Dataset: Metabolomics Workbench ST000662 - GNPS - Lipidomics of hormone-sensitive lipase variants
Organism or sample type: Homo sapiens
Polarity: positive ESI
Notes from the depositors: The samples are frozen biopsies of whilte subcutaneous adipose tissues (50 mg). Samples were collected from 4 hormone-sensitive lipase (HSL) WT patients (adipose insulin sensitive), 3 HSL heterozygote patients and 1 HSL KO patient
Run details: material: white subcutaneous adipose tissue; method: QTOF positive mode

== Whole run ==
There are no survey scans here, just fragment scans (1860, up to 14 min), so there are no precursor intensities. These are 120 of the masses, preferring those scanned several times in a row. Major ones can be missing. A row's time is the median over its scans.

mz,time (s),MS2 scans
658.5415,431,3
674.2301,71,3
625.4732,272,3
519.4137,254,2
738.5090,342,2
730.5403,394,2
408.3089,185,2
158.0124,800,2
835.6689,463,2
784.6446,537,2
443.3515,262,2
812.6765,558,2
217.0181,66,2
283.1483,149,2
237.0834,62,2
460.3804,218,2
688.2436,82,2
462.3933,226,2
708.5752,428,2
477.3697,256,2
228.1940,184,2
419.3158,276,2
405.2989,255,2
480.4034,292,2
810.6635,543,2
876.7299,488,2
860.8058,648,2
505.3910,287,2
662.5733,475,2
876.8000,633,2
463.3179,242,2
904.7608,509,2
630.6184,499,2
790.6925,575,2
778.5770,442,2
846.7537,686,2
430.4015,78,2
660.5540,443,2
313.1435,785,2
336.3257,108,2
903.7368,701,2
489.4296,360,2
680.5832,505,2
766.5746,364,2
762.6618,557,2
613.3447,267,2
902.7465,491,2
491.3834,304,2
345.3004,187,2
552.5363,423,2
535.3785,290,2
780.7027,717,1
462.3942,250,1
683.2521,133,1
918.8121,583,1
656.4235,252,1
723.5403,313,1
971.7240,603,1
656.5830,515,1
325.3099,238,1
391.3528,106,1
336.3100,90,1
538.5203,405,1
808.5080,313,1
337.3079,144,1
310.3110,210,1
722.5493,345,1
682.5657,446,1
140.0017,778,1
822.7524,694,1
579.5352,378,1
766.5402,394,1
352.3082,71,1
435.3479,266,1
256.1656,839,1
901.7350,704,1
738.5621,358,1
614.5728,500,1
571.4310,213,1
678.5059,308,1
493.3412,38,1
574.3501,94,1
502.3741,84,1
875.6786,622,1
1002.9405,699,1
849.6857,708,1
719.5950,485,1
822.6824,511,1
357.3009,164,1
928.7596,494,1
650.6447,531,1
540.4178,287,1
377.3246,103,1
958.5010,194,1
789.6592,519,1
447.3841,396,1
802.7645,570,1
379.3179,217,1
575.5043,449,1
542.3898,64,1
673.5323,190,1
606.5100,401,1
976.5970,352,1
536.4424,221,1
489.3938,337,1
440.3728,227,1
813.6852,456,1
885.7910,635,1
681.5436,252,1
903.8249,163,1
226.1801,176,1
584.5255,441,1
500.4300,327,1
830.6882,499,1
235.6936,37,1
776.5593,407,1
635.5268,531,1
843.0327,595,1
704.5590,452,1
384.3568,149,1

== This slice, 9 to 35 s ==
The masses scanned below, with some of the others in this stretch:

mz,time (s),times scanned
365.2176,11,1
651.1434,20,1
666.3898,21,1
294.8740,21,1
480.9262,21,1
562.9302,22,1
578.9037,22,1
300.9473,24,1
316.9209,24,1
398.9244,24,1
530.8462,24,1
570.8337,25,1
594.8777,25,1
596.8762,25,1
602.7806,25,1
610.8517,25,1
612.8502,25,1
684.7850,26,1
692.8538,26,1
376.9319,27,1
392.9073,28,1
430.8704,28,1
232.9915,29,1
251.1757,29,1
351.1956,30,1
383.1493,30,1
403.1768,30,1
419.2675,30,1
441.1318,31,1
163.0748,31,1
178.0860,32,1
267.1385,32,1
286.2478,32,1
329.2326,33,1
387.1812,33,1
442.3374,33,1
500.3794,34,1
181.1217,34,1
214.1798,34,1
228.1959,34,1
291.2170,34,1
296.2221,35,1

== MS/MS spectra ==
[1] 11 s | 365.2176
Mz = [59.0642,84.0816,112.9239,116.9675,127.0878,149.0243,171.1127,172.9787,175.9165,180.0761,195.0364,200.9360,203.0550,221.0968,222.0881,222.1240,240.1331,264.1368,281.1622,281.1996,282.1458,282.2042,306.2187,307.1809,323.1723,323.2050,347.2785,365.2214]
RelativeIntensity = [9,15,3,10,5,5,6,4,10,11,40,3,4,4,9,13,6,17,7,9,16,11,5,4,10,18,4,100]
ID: Losses from the precursor: C3H6 to 323.1723. Small ions: 127.0878 C6H11N2O+, 84.0816 C5H10N+. No formula scored well. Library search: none.

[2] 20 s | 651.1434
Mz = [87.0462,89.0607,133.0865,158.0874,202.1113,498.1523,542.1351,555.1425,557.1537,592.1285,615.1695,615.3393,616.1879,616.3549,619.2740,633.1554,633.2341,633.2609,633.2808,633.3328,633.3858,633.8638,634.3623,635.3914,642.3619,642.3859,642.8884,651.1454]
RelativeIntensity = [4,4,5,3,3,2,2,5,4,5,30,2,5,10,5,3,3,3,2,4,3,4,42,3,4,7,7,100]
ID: Losses from the precursor: HCl to 615.1695. Small ions: 133.0865 C6H13O3+, 89.0607 C4H9O2+. No formula scored well. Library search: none.

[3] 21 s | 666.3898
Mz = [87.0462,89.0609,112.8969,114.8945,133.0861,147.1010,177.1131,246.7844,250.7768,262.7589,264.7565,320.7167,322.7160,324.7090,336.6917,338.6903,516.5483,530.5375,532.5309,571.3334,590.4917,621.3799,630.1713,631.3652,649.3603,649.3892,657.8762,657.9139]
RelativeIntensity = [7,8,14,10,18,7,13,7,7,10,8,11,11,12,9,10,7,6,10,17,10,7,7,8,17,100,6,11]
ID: Small ions: 89.0609 C4H9O2+. Candidate ion formulas, none certain: C41H52N3O5+ 0.28; C32H60NO11S+ 0.16. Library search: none.

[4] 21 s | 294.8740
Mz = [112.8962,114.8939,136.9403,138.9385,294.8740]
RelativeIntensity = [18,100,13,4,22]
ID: Likely inorganic or metal-containing ion.

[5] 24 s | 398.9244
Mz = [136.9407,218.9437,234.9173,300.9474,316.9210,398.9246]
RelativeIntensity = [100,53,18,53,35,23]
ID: Likely inorganic or metal-containing ion.

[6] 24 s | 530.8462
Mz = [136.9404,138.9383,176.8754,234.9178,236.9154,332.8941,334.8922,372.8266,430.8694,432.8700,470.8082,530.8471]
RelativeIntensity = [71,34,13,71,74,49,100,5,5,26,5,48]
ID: Likely inorganic or metal-containing ion.

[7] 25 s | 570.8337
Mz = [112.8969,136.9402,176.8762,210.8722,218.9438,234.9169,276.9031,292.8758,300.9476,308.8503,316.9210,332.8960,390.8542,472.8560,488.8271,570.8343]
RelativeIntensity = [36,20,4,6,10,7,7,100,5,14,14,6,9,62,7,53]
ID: Likely inorganic or metal-containing ion.

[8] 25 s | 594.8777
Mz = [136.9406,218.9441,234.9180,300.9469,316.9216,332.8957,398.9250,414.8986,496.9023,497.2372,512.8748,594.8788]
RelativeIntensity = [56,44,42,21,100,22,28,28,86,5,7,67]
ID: Likely inorganic or metal-containing ion.

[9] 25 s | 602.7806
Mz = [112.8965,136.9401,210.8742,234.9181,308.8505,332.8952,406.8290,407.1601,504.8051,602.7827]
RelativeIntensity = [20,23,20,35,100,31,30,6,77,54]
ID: Likely inorganic or metal-containing ion.

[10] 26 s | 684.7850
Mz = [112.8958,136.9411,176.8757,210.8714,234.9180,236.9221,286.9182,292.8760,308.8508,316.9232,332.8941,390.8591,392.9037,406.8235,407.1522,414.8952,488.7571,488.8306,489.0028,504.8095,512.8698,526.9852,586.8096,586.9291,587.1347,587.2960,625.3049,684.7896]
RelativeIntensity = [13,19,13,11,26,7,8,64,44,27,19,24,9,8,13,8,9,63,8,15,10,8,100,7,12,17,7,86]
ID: Likely inorganic or metal-containing ion.

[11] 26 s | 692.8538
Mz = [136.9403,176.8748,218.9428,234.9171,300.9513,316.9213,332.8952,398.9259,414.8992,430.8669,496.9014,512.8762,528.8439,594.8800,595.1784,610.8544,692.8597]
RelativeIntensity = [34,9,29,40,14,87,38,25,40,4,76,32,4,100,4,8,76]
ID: Likely inorganic or metal-containing ion.

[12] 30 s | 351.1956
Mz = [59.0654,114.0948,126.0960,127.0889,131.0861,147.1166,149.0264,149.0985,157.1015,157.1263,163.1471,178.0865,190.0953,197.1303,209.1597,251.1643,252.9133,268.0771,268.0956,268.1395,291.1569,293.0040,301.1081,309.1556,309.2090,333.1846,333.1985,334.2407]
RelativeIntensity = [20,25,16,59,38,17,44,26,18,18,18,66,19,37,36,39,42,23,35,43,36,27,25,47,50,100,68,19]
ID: Losses from the precursor: H2O to 333.1846. Small ions: 157.1015 C12H13+, 147.1166 C11H15+, 131.0861 C10H11+. No formula scored well. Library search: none.

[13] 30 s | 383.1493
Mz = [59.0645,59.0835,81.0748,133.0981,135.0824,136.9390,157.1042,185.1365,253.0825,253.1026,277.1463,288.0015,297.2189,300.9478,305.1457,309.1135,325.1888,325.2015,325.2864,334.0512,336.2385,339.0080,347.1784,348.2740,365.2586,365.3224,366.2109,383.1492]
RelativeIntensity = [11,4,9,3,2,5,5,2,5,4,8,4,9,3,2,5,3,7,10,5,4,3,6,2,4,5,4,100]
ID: No formula scored well. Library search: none.

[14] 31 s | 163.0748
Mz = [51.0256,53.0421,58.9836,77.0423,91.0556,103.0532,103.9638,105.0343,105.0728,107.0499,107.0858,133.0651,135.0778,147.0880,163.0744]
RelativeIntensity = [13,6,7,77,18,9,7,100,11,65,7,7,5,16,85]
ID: Ion formula probably C10H11O2+. Possibly formed in the source.
Assigned peaks: 163.0744 precursor; 133.0651 C9H9O+ loss of CH2O; 107.0858 C8H11+ loss of C2O2; 107.0499 C7H7O+ loss of C3H4O; 105.0343 C7H5O+ loss of C3H6O

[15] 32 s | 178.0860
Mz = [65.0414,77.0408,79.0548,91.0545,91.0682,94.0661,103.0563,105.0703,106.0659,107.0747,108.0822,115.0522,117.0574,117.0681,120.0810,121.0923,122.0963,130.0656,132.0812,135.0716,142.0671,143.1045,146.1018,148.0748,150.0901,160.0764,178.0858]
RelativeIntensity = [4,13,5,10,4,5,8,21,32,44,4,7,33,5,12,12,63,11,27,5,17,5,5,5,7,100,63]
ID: C10H12NO2+; most likely C10H11NO2 as [M+H]+. No structure assigned. Class: Benzene and substituted derivatives.
Assigned peaks: 178.0858 precursor; 160.0764 C10H10NO+ loss of H2O; 132.0812 C9H10N+ loss of CH2O2; 130.0656 C9H8N+ loss of CH4O2; 122.0963 C8H12N+ loss of C2O2; 120.0810 C8H10N+ loss of C2H2O2; 117.0574 C8H7N+•; 106.0659 C7H8N+ loss of C3H4O2; 105.0703 C8H9+ loss of C2H3NO2; 94.0661 C6H8N+ loss of C4H4O2; 91.0545 C7H7+ loss of C3H5NO2; 79.0548 C6H7+ loss of C4H5NO2

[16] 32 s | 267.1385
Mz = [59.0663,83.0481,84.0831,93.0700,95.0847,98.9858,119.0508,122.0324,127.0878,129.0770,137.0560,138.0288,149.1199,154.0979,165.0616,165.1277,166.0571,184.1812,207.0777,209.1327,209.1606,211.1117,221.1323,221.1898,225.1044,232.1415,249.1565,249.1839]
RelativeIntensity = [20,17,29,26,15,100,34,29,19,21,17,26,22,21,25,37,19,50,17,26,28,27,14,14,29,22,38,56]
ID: Small ions: 93.0700 C7H9+. No formula scored well. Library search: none.

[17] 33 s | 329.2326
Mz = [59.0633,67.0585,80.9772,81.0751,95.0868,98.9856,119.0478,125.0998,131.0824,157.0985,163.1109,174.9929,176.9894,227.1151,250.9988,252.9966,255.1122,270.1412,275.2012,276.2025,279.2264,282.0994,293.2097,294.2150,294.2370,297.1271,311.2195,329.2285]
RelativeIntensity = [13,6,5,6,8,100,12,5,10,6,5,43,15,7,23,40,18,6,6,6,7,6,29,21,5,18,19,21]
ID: Ion formula probably C18H33O5+. The call may need more than this one scan. Much of the strong signal is not assigned to this ion.

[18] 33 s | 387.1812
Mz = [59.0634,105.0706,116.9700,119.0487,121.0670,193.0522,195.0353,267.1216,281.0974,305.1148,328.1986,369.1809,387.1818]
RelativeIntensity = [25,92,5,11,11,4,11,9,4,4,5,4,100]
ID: C22H27O6+; most likely C22H26O6 as [M+H]+. No structure assigned. This scan alone may not settle the call.
Assigned peaks: 387.1818 precursor; 119.0487 C8H7O+; 105.0706 C8H9+
Chance of each structure for C22H26O6 [M+H]+: 0.28 Cc1ccc(C2OC3COC(c4ccc(C)cc4)OC3C(C(O)CO)O2)cc1; 0.04 Cc1ccc(C2OC3COC(c4ccccc4C)OC3C(C(O)CO)O2)cc1; 0.04 Cc1cccc(C2OC3COC(c4cccc(C)c4)OC3C(C(O)CO)O2)c1; 0.64 something else

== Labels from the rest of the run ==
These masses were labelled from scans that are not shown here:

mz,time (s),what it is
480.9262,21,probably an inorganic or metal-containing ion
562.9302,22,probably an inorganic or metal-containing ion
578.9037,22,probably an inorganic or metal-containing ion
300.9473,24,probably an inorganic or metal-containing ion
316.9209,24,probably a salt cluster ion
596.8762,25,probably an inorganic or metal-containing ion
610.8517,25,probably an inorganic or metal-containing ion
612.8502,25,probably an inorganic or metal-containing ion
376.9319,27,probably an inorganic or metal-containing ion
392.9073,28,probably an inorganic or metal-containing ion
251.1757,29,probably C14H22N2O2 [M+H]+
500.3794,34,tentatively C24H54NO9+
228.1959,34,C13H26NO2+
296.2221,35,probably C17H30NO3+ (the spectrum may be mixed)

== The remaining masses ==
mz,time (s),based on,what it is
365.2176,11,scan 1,unknown
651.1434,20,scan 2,unknown
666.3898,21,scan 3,unknown
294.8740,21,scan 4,probably an inorganic or metal-containing ion
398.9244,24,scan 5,probably an inorganic or metal-containing ion
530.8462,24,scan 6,probably an inorganic or metal-containing ion
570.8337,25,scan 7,probably an inorganic or metal-containing ion
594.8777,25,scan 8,probably an inorganic or metal-containing ion
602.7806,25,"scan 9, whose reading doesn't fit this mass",unknown
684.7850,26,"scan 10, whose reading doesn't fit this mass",unknown
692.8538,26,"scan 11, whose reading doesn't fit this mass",unknown
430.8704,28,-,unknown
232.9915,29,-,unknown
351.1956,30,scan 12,unknown
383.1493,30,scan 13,unknown
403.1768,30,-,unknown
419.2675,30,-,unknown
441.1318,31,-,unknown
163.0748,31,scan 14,tentatively C10H11O2+
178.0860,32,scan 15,probably C10H11NO2 [M+H]+
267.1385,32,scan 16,unknown
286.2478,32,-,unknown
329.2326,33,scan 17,tentatively C18H33O5+ (the spectrum may be mixed)
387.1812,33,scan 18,probably C22H26O6 [M+H]+
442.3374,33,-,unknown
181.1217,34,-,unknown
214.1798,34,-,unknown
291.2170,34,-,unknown